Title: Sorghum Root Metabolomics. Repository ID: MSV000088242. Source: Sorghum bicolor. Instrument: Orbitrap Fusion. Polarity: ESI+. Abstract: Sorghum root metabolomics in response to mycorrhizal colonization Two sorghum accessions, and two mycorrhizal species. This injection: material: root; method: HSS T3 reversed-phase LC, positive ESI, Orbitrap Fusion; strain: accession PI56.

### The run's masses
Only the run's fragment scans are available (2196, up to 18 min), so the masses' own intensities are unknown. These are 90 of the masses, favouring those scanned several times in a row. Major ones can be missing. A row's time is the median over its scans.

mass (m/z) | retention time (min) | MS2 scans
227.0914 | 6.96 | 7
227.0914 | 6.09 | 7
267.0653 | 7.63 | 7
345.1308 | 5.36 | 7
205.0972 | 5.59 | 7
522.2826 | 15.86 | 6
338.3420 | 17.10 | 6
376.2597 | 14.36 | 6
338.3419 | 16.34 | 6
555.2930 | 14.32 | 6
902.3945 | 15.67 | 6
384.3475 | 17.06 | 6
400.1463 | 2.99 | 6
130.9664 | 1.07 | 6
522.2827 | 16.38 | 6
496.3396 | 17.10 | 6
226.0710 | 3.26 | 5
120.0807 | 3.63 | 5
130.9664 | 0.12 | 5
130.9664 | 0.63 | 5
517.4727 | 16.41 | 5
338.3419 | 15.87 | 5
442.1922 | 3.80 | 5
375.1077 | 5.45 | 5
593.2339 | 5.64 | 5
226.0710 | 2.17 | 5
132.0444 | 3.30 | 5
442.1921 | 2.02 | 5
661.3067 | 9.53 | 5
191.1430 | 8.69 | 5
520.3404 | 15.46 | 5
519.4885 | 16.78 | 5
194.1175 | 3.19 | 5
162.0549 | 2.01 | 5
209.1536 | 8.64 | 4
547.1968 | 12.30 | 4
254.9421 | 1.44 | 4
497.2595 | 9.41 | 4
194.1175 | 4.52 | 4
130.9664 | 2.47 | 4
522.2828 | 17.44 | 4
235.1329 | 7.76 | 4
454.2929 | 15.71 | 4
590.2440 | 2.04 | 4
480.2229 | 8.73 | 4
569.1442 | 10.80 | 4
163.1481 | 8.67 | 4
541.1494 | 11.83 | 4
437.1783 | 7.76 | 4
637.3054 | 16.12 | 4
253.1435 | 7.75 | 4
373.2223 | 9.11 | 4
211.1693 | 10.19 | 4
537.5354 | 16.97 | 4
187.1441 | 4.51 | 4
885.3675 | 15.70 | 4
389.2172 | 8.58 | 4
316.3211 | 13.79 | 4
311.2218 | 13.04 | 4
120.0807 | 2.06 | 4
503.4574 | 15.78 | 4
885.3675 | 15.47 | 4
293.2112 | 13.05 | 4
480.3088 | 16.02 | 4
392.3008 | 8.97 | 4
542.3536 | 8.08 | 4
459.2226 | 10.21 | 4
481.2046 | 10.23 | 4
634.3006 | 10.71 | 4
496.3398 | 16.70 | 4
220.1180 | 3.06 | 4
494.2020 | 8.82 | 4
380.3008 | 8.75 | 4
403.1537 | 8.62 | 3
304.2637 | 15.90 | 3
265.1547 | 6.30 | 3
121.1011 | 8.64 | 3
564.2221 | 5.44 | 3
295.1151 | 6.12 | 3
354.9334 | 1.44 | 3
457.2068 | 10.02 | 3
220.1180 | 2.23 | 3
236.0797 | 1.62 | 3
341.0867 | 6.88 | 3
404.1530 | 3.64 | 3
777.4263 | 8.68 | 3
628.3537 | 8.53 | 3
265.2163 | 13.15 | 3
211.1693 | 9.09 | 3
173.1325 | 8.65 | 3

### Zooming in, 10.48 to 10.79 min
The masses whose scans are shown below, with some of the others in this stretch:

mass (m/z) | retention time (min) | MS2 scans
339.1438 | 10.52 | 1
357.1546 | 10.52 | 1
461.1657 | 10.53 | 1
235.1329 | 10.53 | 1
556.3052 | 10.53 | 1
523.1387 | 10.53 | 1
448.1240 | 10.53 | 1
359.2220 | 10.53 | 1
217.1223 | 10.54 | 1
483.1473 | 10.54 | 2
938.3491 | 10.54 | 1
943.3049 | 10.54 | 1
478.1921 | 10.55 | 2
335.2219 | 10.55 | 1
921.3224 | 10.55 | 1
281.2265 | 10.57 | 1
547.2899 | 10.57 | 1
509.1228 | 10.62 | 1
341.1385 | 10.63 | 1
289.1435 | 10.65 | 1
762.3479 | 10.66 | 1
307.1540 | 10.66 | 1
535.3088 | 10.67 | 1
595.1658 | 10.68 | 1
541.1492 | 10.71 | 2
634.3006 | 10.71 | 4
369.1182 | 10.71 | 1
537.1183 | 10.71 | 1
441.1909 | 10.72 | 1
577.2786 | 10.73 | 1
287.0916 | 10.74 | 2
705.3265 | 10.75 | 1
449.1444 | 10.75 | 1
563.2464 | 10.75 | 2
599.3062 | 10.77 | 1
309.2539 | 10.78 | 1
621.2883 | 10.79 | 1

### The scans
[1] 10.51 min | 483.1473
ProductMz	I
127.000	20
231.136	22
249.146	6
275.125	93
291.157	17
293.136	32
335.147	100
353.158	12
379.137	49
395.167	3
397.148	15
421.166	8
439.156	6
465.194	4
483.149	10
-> Ion C20H28NaO12+, likely [M+Na]+ of C20H28O12; structure open.
Peak formulas, by exact mass: 127.000: C3H4NaO4+; 231.136: C13H20NaO2+; 275.125: C14H20NaO4+; 353.158: C18H25O7+; 379.137: C19H23O8+; 397.148: C19H25O9+; 439.156: C19H28NaO10+; 483.149: C20H28NaO12+ (precursor)

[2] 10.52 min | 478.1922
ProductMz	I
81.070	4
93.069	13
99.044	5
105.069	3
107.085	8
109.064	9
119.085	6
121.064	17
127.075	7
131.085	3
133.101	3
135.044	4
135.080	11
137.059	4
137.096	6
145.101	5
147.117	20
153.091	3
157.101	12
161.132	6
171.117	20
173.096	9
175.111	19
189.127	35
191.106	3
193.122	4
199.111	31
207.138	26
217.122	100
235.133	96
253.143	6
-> Comes out with scan 1, and together they fit one molecule, C20H28O12, as [M+Na]+ there and [M+NH4]+ here. That would make the ion C20H32NO12+.
Peak formulas, by exact mass: 93.069: C7H9+; 99.044: C5H7O2+; 107.085: C8H11+; 109.064: C7H9O+; 119.085: C9H11+; 121.064: C8H9O+; 127.075: C7H11O2+; 135.080: C9H11O+; 137.059: C8H9O2+; 137.096: C9H13O+; 145.101: C11H13+; 147.117: C11H15+; 157.101: C12H13+; 161.132: C12H17+; 171.117: C13H15+; 173.096: C12H13O+; 175.111: C12H15O+; 189.127: C13H17O+; 199.111: C14H15O+; 207.138: C13H19O2+; 217.122: C14H17O2+; 235.133: C14H19O3+; 253.143: C14H21O4+

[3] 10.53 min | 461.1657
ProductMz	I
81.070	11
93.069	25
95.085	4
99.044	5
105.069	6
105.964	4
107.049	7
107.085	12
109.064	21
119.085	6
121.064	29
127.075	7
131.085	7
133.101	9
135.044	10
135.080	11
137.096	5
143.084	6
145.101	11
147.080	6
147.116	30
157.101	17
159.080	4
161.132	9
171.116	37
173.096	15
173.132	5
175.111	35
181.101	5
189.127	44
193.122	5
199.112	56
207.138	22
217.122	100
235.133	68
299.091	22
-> Elutes with scan 1, and the two masses fit one molecule, C20H28O12, as [M+Na]+ there and [M+H]+ here. So this ion is probably C20H29O12+.
Peak formulas, by exact mass: 81.070: C6H9+; 93.069: C7H9+; 95.085: C7H11+; 99.044: C5H7O2+; 105.069: C8H9+; 107.049: C7H7O+; 107.085: C8H11+; 109.064: C7H9O+; 119.085: C9H11+; 121.064: C8H9O+; 127.075: C7H11O2+; 131.085: C10H11+; 133.101: C10H13+; 135.044: C8H7O2+; 135.080: C9H11O+; 137.096: C9H13O+; 143.084: C11H11+; 145.101: C11H13+; 147.080: C10H11O+; 147.116: C11H15+; 157.101: C12H13+; 161.132: C12H17+; 171.116: C13H15+; 173.096: C12H13O+; 173.132: C13H17+; 175.111: C12H15O+; 181.101: C14H13+; 189.127: C13H17O+; 193.122: C12H17O2+; 199.112: C14H15O+; 207.138: C13H19O2+; 217.122: C14H17O2+; 235.133: C14H19O3+; 299.091: C17H15O5+

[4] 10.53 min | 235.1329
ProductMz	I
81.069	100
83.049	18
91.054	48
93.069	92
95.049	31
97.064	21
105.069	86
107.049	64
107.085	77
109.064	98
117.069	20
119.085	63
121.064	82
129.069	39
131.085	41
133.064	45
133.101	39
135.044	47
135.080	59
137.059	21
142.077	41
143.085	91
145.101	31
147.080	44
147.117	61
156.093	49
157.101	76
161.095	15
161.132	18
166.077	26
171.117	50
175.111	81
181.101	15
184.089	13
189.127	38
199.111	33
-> Ion formula C14H19O3+; adduct and structure open.
Peak formulas, by exact mass: 81.069: C6H9+; 83.049: C5H7O+; 91.054: C7H7+; 93.069: C7H9+; 95.049: C6H7O+; 97.064: C6H9O+; 105.069: C8H9+; 107.049: C7H7O+; 107.085: C8H11+; 109.064: C7H9O+; 117.069: C9H9+; 119.085: C9H11+; 121.064: C8H9O+; 129.069: C10H9+; 131.085: C10H11+; 133.064: C9H9O+; 133.101: C10H13+; 135.044: C8H7O2+; 135.080: C9H11O+; 137.059: C8H9O2+; 142.077: C11H10+•; 143.085: C11H11+; 145.101: C11H13+; 147.080: C10H11O+; 147.117: C11H15+; 156.093: C12H12+•; 157.101: C12H13+; 161.095: C11H13O+; 161.132: C12H17+; 166.077: C13H10+•; 171.117: C13H15+; 175.111: C12H15O+; 181.101: C14H13+; 189.127: C13H17O+; 199.111: C14H15O+

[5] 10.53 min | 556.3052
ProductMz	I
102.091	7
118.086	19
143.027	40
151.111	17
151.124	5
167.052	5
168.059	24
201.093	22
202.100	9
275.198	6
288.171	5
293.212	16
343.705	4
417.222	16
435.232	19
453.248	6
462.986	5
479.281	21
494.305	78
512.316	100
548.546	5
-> Low-mass fragments fit 151.111 C10H15O+, 118.086 C5H12NO2+, 102.091 C5H12NO+. No confident formula. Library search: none.

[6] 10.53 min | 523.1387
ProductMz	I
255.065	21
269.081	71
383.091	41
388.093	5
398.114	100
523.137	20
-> Best ion formula, uncertain: C31H23O8+. Another ion of the same compound would help confirm this.
Peak formulas, by exact mass: 255.065: C15H11O4+; 269.081: C16H13O4+; 383.091: C24H15O5+; 398.114: C25H18O5+•; 523.137: C31H23O8+ (precursor)

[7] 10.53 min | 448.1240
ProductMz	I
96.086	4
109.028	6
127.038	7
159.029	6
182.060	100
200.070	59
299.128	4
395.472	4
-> Low-mass fragments fit 127.038 C6H7O3+, 109.028 C6H5O2+. No confident formula. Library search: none.

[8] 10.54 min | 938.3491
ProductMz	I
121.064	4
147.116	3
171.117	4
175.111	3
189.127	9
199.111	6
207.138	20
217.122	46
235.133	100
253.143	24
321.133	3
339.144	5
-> Best ion formula, uncertain: C40H60NO24+. Another ion of the same compound would help confirm this.
Peak formulas, by exact mass: 121.064: C8H9O+; 171.117: C13H15+; 189.127: C13H17O+; 199.111: C14H15O+; 207.138: C13H19O2+; 217.122: C14H17O2+; 235.133: C14H19O3+; 253.143: C14H21O4+

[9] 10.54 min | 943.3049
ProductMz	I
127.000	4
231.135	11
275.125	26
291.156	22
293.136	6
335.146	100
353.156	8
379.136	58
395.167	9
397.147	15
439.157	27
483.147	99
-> Elutes with scan 1, and the two masses fit one molecule, C20H28O12, as [M+Na]+ there and [2M+Na]+ here. So this ion is probably C40H56NaO24+.
Peak formulas, by exact mass: 127.000: C3H4NaO4+; 231.135: C13H20NaO2+; 275.125: C14H20NaO4+; 291.156: C15H24NaO4+; 293.136: C14H22NaO5+; 335.146: C16H24NaO6+; 353.156: C16H26NaO7+; 379.136: C17H24NaO8+; 395.167: C18H28NaO8+; 397.147: C17H26NaO9+; 483.147: C20H28NaO12+

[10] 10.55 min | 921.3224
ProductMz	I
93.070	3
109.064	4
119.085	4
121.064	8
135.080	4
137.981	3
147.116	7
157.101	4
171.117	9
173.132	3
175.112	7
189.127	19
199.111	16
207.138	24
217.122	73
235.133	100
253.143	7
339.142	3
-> Best ion formula, uncertain: C40H57O24+. Another ion of the same compound would help confirm this.
Peak formulas, by exact mass: 121.064: C8H9O+; 147.116: C11H15+; 157.101: C12H13+; 171.117: C13H15+; 175.112: C12H15O+; 189.127: C13H17O+; 199.111: C14H15O+; 207.138: C13H19O2+; 217.122: C14H17O2+; 235.133: C14H19O3+; 253.143: C14H21O4+

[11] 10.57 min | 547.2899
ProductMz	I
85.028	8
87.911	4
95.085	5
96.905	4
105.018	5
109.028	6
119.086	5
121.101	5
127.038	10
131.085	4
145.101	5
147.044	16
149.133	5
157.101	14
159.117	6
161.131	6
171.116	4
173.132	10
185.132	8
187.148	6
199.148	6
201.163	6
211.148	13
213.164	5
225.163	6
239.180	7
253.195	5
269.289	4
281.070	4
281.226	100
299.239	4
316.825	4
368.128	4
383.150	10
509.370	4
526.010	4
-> Best ion formula, uncertain: C30H43O9+.
Peak formulas, by exact mass: 85.028: C4H5O2+; 95.085: C7H11+; 105.018: C3H5O4+; 109.028: C6H5O2+; 119.086: C9H11+; 121.101: C9H13+; 127.038: C6H7O3+; 145.101: C11H13+; 147.044: C9H7O2+; 149.133: C11H17+; 157.101: C12H13+; 159.117: C12H15+; 161.131: C12H17+; 173.132: C13H17+; 185.132: C14H17+; 187.148: C14H19+; 199.148: C15H19+; 201.163: C15H21+; 211.148: C16H19+; 213.164: C16H21+; 225.163: C17H21+; 253.195: C19H25+; 281.226: C21H29+

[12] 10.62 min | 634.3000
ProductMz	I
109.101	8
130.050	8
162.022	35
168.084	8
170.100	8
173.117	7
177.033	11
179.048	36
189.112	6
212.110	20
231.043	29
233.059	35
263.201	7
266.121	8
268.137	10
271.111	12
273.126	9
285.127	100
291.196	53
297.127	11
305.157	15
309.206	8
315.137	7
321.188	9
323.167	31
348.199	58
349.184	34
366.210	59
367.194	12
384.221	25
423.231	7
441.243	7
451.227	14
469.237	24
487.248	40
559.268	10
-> Ion C28H48N3O11S+, likely [M+H]+ of C28H47N3O11S; structure open.
Peak formulas, by exact mass: 109.101: C8H13+; 130.050: C5H8NO3+; 162.022: C5H8NO3S+; 168.084: C9H14NS+; 170.100: C9H16NS+; 173.117: C9H17O3+; 189.112: C9H17O4+; 212.110: C11H18NOS+; 263.201: C17H27O2+; 266.121: C14H20NO2S+; 285.127: C21H17O+; 297.127: C22H17O+; 348.199: C16H30NO7+; 349.184: C16H29O8+; 384.221: C16H34NO9+; 423.231: C18H35N2O9+; 451.227: C19H35N2O10+; 469.237: C19H37N2O11+; 487.248: C26H37N3O4S+•
Candidates for C28H47N3O11S [M+H]+, with the chance of each: CCCCCC(O)C=CC1C(SCC(NC(=O)CCC(N)C(=O)O)C(=O)NCC(=O)O)CC(O)C1CC(O)CCC(=O)O (in silico), p=0.15; other, p=0.85

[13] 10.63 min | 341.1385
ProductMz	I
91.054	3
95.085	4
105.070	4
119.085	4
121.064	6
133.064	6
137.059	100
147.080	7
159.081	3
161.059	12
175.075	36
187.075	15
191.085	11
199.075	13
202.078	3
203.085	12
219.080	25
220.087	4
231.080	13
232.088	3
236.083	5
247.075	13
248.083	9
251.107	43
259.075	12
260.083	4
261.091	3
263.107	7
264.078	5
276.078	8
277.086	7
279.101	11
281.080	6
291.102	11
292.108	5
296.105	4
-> Ion formula C20H21O5+; adduct and structure open.
Peak formulas, by exact mass: 95.085: C7H11+; 105.070: C8H9+; 119.085: C9H11+; 121.064: C8H9O+; 133.064: C9H9O+; 137.059: C8H9O2+; 147.080: C10H11O+; 161.059: C10H9O2+; 175.075: C11H11O2+; 187.075: C12H11O2+; 191.085: C15H11+; 199.075: C13H11O2+; 203.085: C16H11+; 219.080: C16H11O+; 231.080: C17H11O+; 247.075: C17H11O2+; 251.107: C17H15O2+; 259.075: C18H11O2+; 279.101: C18H15O3+; 281.080: C17H13O4+
Candidates for C20H22O6 [M+H-H2O]+, with the chance of each: Dehydrodiconiferyl alcohol, COc1cc(C2Oc3c(OC)cc(C=CCO)cc3C2CO)ccc1O, p=0.10; COc1cc(C2Oc3cc(C=CCO)cc(OC)c3C2CO)ccc1O, p=0.03; other, p=0.87

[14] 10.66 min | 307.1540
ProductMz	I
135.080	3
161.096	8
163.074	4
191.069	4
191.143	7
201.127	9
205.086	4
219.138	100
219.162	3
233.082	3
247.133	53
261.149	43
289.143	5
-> Ion C17H23O5+, likely [M+H]+ of C17H22O5; structure open.
Peak formulas, by exact mass: 161.096: C11H13O+; 163.074: C10H11O2+; 191.069: C11H11O3+; 191.143: C13H19O+; 201.127: C14H17O+; 219.138: C14H19O2+; 247.133: C15H19O3+; 289.143: C17H21O4+

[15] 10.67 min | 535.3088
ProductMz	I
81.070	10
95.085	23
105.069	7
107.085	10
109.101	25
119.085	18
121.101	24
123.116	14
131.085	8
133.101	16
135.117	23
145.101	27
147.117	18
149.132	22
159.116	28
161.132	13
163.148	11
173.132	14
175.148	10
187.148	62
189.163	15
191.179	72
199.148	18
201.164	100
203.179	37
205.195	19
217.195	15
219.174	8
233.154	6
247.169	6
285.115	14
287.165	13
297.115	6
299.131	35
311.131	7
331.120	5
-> Tentative formulas, best first: C30H47O6S+, score 0.84. Top candidate: [M+H]+ of C30H46O6S. Under C30H47O6S+: assigned product ions: 331.120 C15H23O6S+, 311.131 C16H23O4S+, 299.131 C15H23O4S+, 297.115 C15H21O4S+, 285.115 C14H21O4S+, 247.169 C16H23O2+, 219.174 C15H23O+, 217.195 C16H25+, 205.195 C15H25+, 203.179 C15H23+, 201.164 C15H21+, 199.148 C15H19+, 191.179 C14H23+, 189.163 C14H21+, 187.148 C14H19+, 175.148 C13H19+, 173.132 C13H17+, 163.148 C12H19+, 161.132 C12H17+, 159.116 C12H15+, 149.132 C11H17+, 147.117 C11H15+, 145.101 C11H13+, 135.117 C10H15+, 133.101 C10H13+, 131.085 C10H11+, 123.116 C9H15+, 121.101 C9H13+, 119.085 C9H11+, 109.101 C8H13+, 107.085 C8H11+, 105.069 C8H9+, 95.085 C7H11+, 81.070 C6H9+. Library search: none.

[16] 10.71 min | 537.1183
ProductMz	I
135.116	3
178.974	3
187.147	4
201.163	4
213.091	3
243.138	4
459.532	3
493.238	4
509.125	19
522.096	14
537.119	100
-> Best ion formula, uncertain: C31H21O9+. A better scan would help confirm this.

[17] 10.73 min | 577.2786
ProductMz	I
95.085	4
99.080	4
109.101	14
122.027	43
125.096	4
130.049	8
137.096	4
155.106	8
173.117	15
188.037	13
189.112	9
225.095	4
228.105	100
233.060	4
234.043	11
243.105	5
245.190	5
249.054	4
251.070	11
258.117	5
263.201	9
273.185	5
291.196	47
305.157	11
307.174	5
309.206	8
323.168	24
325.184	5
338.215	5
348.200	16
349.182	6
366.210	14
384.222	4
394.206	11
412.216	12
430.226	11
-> Low-mass fragments fit 173.117 C9H17O3+, 155.106 C9H15O2+, 130.049 C5H8NO3+, 109.101 C8H13+. No confident formula. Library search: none.

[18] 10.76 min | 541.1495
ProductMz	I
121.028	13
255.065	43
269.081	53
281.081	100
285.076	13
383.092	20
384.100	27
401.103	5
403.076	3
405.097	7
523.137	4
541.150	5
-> Best ion formula, uncertain: C31H25O9+. A better scan would help confirm this.

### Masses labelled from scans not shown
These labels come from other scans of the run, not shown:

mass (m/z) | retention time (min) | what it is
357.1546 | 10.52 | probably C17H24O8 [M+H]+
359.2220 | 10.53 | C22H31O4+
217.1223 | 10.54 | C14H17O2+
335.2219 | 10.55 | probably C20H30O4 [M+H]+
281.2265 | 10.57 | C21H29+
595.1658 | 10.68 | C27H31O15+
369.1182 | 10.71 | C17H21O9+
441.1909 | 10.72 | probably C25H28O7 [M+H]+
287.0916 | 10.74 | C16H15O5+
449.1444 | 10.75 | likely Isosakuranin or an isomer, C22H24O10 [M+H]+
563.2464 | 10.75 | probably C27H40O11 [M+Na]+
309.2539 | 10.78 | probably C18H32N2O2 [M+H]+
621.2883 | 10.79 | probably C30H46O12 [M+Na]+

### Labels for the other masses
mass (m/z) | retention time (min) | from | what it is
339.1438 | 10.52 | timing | probably [M+H-H2O]+ of the molecule that gives 357.1546 (C17H24O8)
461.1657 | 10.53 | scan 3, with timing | probably [M+H]+ of the molecule that gives 483.1473 (C20H28O12)
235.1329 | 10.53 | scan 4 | C14H19O3+
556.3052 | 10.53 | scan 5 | unassigned
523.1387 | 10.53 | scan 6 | tentatively C31H23O8+
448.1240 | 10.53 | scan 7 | unassigned
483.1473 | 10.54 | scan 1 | probably C20H28O12 [M+Na]+
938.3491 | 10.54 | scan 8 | tentatively C40H60NO24+
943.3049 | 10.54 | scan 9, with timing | probably [2M+Na]+ of the molecule that gives 483.1473 (C20H28O12)
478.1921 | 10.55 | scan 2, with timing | probably [M+NH4]+ of the molecule that gives 483.1473 (C20H28O12)
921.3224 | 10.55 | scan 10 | tentatively C40H57O24+
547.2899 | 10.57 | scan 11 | tentatively C30H43O9+
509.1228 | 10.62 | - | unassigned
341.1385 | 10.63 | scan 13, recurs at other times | C20H21O5+ (perhaps background, or a peak's tail)
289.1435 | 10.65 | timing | probably [M+H-H2O]+ of the molecule that gives 307.1540 (C17H22O5)
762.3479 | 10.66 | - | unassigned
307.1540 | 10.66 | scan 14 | probably C17H22O5 [M+H]+
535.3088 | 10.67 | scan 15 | unassigned
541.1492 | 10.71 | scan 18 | tentatively C31H25O9+
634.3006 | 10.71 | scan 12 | probably C28H47N3O11S [M+H]+
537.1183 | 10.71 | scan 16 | tentatively C31H21O9+
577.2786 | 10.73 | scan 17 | unassigned
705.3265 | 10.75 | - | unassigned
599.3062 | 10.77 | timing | probably [M+H]+ of the molecule that gives 621.2883 (C30H46O12)

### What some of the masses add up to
- At 10.52 min, 2 masses probably come from one molecule, C17H24O8: 357.1546 [M+H]+ and 339.1438 [M+H-H2O]+.
- At 10.54 min, 4 masses probably come from one molecule, C20H28O12: 483.1473 [M+Na]+, 461.1657 [M+H]+, 478.1921 [M+NH4]+ and 943.3049 [2M+Na]+.
- At 10.66 min, 2 masses probably come from one molecule, C17H22O5: 307.1540 [M+H]+ and 289.1435 [M+H-H2O]+.
- At 10.79 min, 2 masses probably come from one molecule, C30H46O12: 621.2883 [M+Na]+ and 599.3062 [M+H]+.